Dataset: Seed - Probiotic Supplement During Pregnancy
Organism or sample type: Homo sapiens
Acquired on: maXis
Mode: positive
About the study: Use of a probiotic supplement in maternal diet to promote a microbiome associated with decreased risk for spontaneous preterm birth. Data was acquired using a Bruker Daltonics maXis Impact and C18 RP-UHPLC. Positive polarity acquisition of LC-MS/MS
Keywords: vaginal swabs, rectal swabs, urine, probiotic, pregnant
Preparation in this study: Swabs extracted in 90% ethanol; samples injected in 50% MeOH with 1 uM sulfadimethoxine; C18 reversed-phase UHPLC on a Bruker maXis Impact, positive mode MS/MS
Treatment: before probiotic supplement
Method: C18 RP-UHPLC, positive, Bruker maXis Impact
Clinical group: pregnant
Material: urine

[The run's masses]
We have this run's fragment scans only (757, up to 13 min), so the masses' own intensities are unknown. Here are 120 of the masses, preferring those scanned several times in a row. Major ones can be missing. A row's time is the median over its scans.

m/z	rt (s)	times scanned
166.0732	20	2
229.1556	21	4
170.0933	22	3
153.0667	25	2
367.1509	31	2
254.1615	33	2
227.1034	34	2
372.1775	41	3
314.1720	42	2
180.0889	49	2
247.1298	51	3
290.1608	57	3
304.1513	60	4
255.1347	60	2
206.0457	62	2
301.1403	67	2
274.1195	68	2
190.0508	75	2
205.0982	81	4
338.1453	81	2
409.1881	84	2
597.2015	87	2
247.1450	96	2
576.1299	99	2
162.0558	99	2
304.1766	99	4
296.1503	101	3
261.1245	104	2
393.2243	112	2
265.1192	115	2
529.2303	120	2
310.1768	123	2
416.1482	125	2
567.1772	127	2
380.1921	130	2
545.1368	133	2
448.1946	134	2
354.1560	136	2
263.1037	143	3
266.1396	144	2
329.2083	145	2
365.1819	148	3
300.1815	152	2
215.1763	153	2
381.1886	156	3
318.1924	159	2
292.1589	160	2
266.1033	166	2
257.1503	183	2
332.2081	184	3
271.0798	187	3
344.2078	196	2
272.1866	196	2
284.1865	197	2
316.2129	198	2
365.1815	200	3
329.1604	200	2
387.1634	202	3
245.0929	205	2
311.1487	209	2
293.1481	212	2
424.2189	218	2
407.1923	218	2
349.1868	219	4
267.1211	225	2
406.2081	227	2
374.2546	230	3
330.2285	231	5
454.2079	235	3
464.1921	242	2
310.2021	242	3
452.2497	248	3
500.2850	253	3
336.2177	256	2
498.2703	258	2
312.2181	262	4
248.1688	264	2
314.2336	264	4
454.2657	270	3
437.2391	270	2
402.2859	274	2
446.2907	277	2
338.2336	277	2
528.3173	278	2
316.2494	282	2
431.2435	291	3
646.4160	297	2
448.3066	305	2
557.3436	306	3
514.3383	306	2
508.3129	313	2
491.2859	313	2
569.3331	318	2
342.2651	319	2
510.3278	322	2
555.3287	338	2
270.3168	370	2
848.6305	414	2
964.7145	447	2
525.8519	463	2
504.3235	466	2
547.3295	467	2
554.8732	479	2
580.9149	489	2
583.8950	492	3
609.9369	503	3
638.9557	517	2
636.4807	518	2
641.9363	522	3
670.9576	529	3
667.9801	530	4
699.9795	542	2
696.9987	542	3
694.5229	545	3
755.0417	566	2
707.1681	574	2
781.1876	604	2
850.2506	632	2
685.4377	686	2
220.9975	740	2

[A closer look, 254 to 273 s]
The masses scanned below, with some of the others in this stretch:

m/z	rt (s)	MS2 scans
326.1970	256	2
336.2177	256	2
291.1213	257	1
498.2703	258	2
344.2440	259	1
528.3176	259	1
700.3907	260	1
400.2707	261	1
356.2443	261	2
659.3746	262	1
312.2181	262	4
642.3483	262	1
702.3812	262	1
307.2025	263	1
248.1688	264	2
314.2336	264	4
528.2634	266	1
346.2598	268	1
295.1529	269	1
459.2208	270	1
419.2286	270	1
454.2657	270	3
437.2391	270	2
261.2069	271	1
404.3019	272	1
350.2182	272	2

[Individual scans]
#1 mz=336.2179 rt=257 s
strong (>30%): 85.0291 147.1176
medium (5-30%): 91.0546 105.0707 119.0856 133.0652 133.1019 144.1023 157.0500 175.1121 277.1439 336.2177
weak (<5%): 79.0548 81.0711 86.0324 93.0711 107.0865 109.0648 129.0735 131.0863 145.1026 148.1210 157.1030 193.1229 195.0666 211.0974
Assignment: A weak lead: CAR 12:4, C19H29NO4, [M+H]+. Confidence 0.63.
Peak formulas, by exact mass: 79.0548 C6H7+; 85.0291 C4H5O2+; 91.0546 C7H7+; 105.0707 C8H9+; 119.0856 C9H11+; 133.0652 C9H9O+; 133.1019 C10H13+; 144.1023 C7H14NO2+; 147.1176 C11H15+; 157.0500 C7H9O4+; 175.1121 C12H15O+; 277.1439 C16H21O4+; 336.2177 C19H30NO4+ precursor

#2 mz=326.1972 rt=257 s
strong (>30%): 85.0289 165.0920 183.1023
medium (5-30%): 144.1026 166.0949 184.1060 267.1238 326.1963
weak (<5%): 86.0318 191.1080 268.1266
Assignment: [M+H]+ of CAR 10:3;O, C17H27NO5 (rule-based lipid annotation).
Peak formulas, by exact mass: 85.0289 C4H5O2+; 144.1026 C7H14NO2+; 165.0920 C10H13O2+; 183.1023 C10H15O3+; 267.1238 C14H19O5+; 326.1963 C17H28NO5+ precursor

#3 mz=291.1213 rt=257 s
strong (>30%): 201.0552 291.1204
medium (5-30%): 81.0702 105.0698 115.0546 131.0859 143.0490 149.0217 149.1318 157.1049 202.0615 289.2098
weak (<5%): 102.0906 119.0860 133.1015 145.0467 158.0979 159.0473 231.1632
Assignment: Tentative composition C14H20NaO5+.

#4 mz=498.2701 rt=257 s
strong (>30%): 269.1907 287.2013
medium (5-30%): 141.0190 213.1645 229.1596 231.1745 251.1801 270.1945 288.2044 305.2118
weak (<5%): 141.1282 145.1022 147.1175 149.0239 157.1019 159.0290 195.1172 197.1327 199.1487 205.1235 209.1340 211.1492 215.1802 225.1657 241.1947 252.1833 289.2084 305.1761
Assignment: Likely formula C25H36O9 ([M+NH4]+, ion C25H40NO9+). Confidence 0.91. Class: Steroids and steroid derivatives.
Chance of each structure for C25H36O9 [M+NH4]+: 11-Oxo-androsterone glucuronide, CC12CC(=O)C3C(CCC4CC(OC5OC(C(=O)O)C(O)C(O)C5O)CCC43C)C1CCC2=O: 10%; not listed: 90%
Peak formulas, by exact mass: 141.0190 C6H5O4+; 211.1492 C16H19+; 213.1645 C16H21+; 229.1596 C16H21O+; 231.1745 C16H23O+; 251.1801 C19H23+; 269.1907 C19H25O+; 287.2013 C19H27O2+; 305.2118 C19H29O3+

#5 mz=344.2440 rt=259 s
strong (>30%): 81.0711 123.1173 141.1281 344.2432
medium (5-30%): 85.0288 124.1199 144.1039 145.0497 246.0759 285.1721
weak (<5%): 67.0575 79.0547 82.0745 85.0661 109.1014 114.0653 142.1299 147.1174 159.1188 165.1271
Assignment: Composition C18H34NO5+; not identified further. Confidence 0.99.
Peak formulas, by exact mass: 81.0711 C6H9+; 85.0288 C4H5O2+; 123.1173 C9H15+; 141.1281 C9H17O+; 145.0497 C6H9O4+; 285.1721 C15H25O5+; 344.2432 C18H34NO5+ precursor

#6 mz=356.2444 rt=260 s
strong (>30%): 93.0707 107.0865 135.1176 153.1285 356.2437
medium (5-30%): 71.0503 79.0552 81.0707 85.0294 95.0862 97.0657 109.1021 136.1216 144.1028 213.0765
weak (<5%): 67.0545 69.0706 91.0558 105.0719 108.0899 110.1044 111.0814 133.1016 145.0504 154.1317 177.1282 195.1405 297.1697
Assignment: Likely formula C19H33NO5 ([M+H]+, ion C19H34NO5+). Confidence 0.71.
Peak formulas, by exact mass: 71.0503 C4H7O+; 79.0552 C6H7+; 81.0707 C6H9+; 85.0294 C4H5O2+; 93.0707 C7H9+; 95.0862 C7H11+; 97.0657 C6H9O+; 107.0865 C8H11+; 109.1021 C8H13+; 111.0814 C7H11O+; 135.1176 C10H15+; 144.1028 C7H14NO2+; 153.1285 C10H17O+; 213.0765 C10H13O5+; 356.2437 C19H34NO5+ precursor

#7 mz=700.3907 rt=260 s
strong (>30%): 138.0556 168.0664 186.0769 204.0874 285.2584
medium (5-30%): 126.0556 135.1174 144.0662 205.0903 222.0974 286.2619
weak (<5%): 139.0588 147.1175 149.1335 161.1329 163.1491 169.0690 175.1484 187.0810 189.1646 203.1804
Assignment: Composition C35H58NO13+; not identified further. Confidence 0.92.
Peak formulas, by exact mass: 126.0556 C6H8NO2+; 135.1174 C10H15+; 138.0556 C7H8NO2+; 144.0662 C6H10NO3+; 168.0664 C8H10NO3+; 186.0769 C8H12NO4+; 189.1646 C14H21+; 204.0874 C8H14NO5+; 222.0974 C8H16NO6+; 285.2584 C21H33+

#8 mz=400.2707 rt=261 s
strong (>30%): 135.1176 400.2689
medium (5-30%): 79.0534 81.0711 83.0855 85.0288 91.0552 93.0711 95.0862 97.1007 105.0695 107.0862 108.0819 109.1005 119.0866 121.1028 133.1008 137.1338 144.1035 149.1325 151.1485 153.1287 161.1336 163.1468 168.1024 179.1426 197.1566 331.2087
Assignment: Likely formula C21H37NO6 ([M+H]+, ion C21H38NO6+). Confidence 0.82.
Peak formulas, by exact mass: 81.0711 C6H9+; 83.0855 C6H11+; 85.0288 C4H5O2+; 91.0552 C7H7+; 93.0711 C7H9+; 95.0862 C7H11+; 105.0695 C8H9+; 107.0862 C8H11+; 108.0819 C7H10N+; 119.0866 C9H11+; 121.1028 C9H13+; 135.1176 C10H15+; 137.1338 C10H17+; 144.1035 C7H14NO2+; 149.1325 C11H17+; 151.1485 C11H19+; 153.1287 C10H17O+; 161.1336 C12H17+; 168.1024 C9H14NO2+; 400.2689 C21H38NO6+ precursor

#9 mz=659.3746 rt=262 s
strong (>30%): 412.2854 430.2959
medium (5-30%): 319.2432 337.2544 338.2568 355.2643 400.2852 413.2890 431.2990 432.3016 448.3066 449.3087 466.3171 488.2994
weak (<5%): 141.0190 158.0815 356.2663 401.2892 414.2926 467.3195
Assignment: Likely formula C32H51NO12 ([M+NH4]+, ion C32H55N2O12+). Confidence 0.95. Class: Steroids and steroid derivatives.
Chance of each structure for C32H51NO12 [M+NH4]+: CC(CCC(=O)NCC(=O)O)C1CCC2C3CCC4CC(OC5OC(C(=O)O)C(O)C(O)C5O)CC(O)C4(C)C3CC(O)C12C: 5%; CC(CCC(=O)NCC(=O)O)C1CCC2C3C(O)CC4CC(OC5OC(C(=O)O)C(O)C(O)C5O)CCC4(C)C3CC(O)C12C: 4%; CC(CCC(=O)NCC(=O)O)C1CCC2C3C(OC4OC(C(=O)O)C(O)C(O)C4O)C(O)C4CC(O)CCC4(C)C3CCC12C (in silico): 3%; not listed: 88%
Peak formulas, by exact mass: 319.2432 C24H31+; 337.2544 C24H33O+; 355.2643 C24H35O2+; 400.2852 C25H38NO3+; 412.2854 C23H40O6+•; 430.2959 C26H40NO4+; 448.3066 C26H42NO5+; 466.3171 C26H44NO6+

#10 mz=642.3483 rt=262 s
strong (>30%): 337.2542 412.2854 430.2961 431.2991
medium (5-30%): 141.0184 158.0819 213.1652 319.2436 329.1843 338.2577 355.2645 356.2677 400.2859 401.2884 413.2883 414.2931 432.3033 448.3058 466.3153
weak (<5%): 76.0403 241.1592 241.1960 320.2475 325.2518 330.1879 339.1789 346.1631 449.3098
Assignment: Appears at about the same time as scan 9, and the two masses fit one molecule, C32H51NO12, as [M+NH4]+ there and [M+H]+ here. Tentatively CC(CCC(=O)NCC(=O)O)C1CCC2C3C(O)CC4CC(OC5OC(C(=O)O)C(O)C(O)C5O)CCC4(C)C3CC(O)C12C or a related isomer (C32H51NO12, [M+H]+). Confidence 0.52. Class: Steroids and steroid derivatives.
Chance of each structure for C32H51NO12 [M+H]+: CC(CCC(=O)NCC(=O)O)C1CCC2C3C(O)CC4CC(OC5OC(C(=O)O)C(O)C(O)C5O)CCC4(C)C3CC(O)C12C: 18%; CC(CCC(=O)NCC(=O)O)C1CCC2C3CCC4CC(OC5OC(C(=O)O)C(O)C(O)C5O)CC(O)C4(C)C3CC(O)C12C: 8%; CC(CCC(=O)NCC(=O)O)C1CCC2C3C(O)C(OC4OC(C(=O)O)C(O)C(O)C4O)C4CC(O)CCC4(C)C3CCC12C (in silico): 3%; not listed: 71%
Peak formulas, by exact mass: 76.0403 C2H6NO2+; 141.0184 C6H5O4+; 158.0819 C7H12NO3+; 213.1652 C16H21+; 319.2436 C24H31+; 329.1843 C16H27NO6+•; 337.2542 C24H33O+; 355.2645 C24H35O2+; 400.2859 C25H38NO3+; 412.2854 C26H38NO3+; 430.2961 C26H40NO4+

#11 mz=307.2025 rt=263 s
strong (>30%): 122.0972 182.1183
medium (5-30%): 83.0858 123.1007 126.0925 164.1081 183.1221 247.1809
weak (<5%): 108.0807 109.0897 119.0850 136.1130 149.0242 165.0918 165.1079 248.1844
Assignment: Tentative composition C17H27N2O3+. Confidence 0.51.
Peak formulas, by exact mass: 83.0858 C6H11+; 122.0972 C8H12N+; 126.0925 C7H12NO+; 136.1130 C9H14N+; 164.1081 C10H14NO+; 182.1183 C10H16NO2+; 247.1809 C15H23N2O+

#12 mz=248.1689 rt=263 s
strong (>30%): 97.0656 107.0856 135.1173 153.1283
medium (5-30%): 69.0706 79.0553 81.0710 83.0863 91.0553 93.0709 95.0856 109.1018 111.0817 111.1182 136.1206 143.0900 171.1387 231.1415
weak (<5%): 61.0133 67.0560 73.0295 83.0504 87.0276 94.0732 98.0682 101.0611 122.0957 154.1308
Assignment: Composition C12H26NO2S+; not identified further. Another ion of the same compound would help confirm this. Confidence 0.95.
Peak formulas, by exact mass: 69.0706 C5H9+; 79.0553 C6H7+; 81.0710 C6H9+; 83.0504 C5H7O+; 83.0863 C6H11+; 91.0553 C7H7+; 93.0709 C7H9+; 95.0856 C7H11+; 97.0656 C6H9O+; 107.0856 C8H11+; 109.1018 C8H13+; 111.0817 C7H11O+; 111.1182 C8H15+; 135.1173 C10H15+; 143.0900 C8H15S+; 153.1283 C10H17O+; 171.1387 C10H19O2+; 231.1415 C12H23O2S+

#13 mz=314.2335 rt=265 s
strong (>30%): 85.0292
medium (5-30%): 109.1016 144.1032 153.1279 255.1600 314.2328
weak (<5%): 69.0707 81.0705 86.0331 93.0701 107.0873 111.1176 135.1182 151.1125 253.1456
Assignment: CAR 10:1, C17H31NO4, [M+H]+; acylcarnitine by its class-specific fragments.
Peak formulas, by exact mass: 85.0292 C4H5O2+; 109.1016 C8H13+; 135.1182 C10H15+; 144.1032 C7H14NO2+; 153.1279 C10H17O+; 255.1600 C14H23O4+; 314.2328 C17H32NO4+ precursor

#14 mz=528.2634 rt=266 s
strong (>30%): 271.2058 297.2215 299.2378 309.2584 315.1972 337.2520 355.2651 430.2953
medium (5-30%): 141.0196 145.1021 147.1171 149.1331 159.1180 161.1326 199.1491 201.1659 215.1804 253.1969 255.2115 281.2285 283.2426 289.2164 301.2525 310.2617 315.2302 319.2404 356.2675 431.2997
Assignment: Tentative composition C26H42NO8S+. Confidence 0.70. Class: Steroids and steroid derivatives.
Peak formulas, by exact mass: 141.0196 C6H5O4+; 145.1021 C11H13+; 147.1171 C11H15+; 149.1331 C11H17+; 159.1180 C12H15+; 161.1326 C12H17+; 199.1491 C15H19+; 201.1659 C15H21+; 215.1804 C16H23+; 253.1969 C19H25+; 255.2115 C19H27+; 271.2058 C19H27O+; 281.2285 C21H29+; 283.2426 C21H31+; 289.2164 C19H29O2+; 297.2215 C21H29O+; 299.2378 C21H31O+; 301.2525 C21H33O+; 309.2584 C23H33+; 315.1972 C20H27O3+; 355.2651 C24H35O2+

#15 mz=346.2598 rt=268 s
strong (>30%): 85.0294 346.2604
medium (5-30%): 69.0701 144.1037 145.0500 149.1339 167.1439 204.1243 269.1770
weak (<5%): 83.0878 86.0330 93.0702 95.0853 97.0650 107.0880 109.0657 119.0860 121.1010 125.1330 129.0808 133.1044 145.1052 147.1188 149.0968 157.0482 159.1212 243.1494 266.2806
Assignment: CAR 11:0;O, C18H35NO5, [M+H]+; acylcarnitine by its class-specific fragments.
Peak formulas, by exact mass: 69.0701 C5H9+; 85.0294 C4H5O2+; 93.0702 C7H9+; 95.0853 C7H11+; 125.1330 C9H17+; 145.0500 C6H9O4+; 149.1339 C11H17+; 167.1439 C11H19O+; 204.1243 C9H18NO4+; 269.1770 C15H25O4+; 346.2604 C18H36NO5+ precursor

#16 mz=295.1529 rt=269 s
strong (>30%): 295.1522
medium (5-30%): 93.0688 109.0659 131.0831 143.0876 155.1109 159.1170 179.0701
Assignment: Composition C14H24NaO5+; not identified further. Another ion of the same compound would help confirm this. Confidence 0.91.
Peak formulas, by exact mass: 109.0659 C7H9O+; 159.1170 C12H15+; 295.1522 C14H24NaO5+ precursor

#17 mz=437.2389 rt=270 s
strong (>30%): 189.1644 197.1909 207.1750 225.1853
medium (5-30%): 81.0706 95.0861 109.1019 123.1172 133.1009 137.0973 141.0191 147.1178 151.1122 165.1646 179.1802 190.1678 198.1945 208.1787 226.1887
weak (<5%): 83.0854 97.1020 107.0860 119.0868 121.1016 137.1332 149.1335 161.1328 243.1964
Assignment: Likely formula C20H36O10 ([M+H]+, ion C20H37O10+). Confidence 0.99. Class: Fatty Acyls.
Peak formulas, by exact mass: 81.0706 C6H9+; 95.0861 C7H11+; 97.1020 C7H13+; 109.1019 C8H13+; 119.0868 C9H11+; 123.1172 C9H15+; 137.0973 C9H13O+; 141.0191 C6H5O4+; 147.1178 C11H15+; 151.1122 C10H15O+; 165.1646 C12H21+; 179.1802 C13H23+; 189.1644 C14H21+; 197.1909 C13H25O+; 207.1750 C14H23O+; 225.1853 C14H25O2+

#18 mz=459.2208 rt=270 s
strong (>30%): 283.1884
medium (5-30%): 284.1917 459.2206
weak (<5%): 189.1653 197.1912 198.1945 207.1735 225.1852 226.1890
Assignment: Appears at about the same time as scan 17, and together they fit one molecule, C20H36O10, as [M+H]+ there and [M+Na]+ here. The ion is then C20H36NaO10+.
Peak formulas, by exact mass: 283.1884 C14H28NaO4+; 459.2206 C20H36NaO10+ precursor

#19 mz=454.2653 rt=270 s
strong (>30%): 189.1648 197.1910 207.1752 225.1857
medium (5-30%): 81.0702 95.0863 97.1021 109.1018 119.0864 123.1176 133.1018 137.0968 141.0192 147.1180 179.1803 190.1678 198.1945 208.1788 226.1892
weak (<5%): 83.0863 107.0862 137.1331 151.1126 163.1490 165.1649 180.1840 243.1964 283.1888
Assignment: Appears at about the same time as scan 17, and together they fit one molecule, C20H36O10, as [M+H]+ there and [M+NH4]+ here. That would make the ion C20H40NO10+.
Peak formulas, by exact mass: 81.0702 C6H9+; 95.0863 C7H11+; 97.1021 C7H13+; 109.1018 C8H13+; 119.0864 C9H11+; 123.1176 C9H15+; 133.1018 C10H13+; 137.0968 C9H13O+; 137.1331 C10H17+; 141.0192 C6H5O4+; 147.1180 C11H15+; 151.1126 C10H15O+; 165.1649 C12H21+; 179.1803 C13H23+; 189.1648 C14H21+; 197.1910 C13H25O+; 207.1752 C14H23O+; 225.1857 C14H25O2+; 243.1964 C14H27O3+

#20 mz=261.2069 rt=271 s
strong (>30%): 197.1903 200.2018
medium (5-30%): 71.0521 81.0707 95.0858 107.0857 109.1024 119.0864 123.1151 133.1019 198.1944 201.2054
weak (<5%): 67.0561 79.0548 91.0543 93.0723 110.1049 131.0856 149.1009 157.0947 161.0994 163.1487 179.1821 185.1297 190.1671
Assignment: Tentative composition C14H29O4+. Confidence 0.75.
Peak formulas, by exact mass: 81.0707 C6H9+; 95.0858 C7H11+; 107.0857 C8H11+; 109.1024 C8H13+; 119.0864 C9H11+; 133.1019 C10H13+; 197.1903 C13H25O+

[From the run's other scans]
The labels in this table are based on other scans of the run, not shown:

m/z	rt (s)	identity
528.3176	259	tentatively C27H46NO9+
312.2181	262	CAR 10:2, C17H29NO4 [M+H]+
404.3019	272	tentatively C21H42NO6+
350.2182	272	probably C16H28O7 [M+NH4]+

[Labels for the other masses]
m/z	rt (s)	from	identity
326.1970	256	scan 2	CAR 10:3;O, C17H27NO5 [M+H]+
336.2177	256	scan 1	tentatively CAR 12:4, C19H29NO4 [M+H]+
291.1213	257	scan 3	tentatively C14H20NaO5+
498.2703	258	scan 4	probably C25H36O9 [M+NH4]+
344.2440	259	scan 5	C18H34NO5+
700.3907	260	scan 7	C35H58NO13+
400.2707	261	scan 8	probably C21H37NO6 [M+H]+
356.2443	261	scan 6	probably C19H33NO5 [M+H]+
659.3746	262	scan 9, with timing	probably [M+NH4]+ of the molecule that gives 642.3483 (C32H51NO12)
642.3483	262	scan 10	tentatively CC(CCC(=O)NCC(=O)O)C1CCC2C3C(O)CC4CC(OC5OC(C(=O)O)C(O)C(O)C5O)CCC4(C)C3CC(O)C12C or an isomer, C32H51NO12 [M+H]+
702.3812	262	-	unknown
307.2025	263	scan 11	tentatively C17H27N2O3+
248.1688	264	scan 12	probably C12H26NO2S+
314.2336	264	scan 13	CAR 10:1, C17H31NO4 [M+H]+
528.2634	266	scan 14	tentatively C26H42NO8S+
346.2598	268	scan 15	CAR 11:0;O, C18H35NO5 [M+H]+
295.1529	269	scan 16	probably C14H24NaO5+
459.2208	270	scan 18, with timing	probably [M+Na]+ of the molecule that gives 437.2391 (C20H36O10)
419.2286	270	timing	probably [M+H-H2O]+ of the molecule that gives 437.2391 (C20H36O10)
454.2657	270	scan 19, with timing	probably [M+NH4]+ of the molecule that gives 437.2391 (C20H36O10)
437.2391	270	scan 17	probably C20H36O10 [M+H]+
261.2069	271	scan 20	tentatively C14H29O4+

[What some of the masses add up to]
- At 262 s, 2 masses probably come from one molecule, tentatively CC(CCC(=O)NCC(=O)O)C1CCC2C3C(O)CC4CC(OC5OC(C(=O)O)C(O)C(O)C5O)CCC4(C)C3CC(O)C12C or an isomer (C32H51NO12): 642.3483 [M+H]+ and 659.3746 [M+NH4]+.
- At 270 s, 4 masses probably come from one molecule, C20H36O10: 437.2391 [M+H]+, 459.2208 [M+Na]+, 454.2657 [M+NH4]+ and 419.2286 [M+H-H2O]+.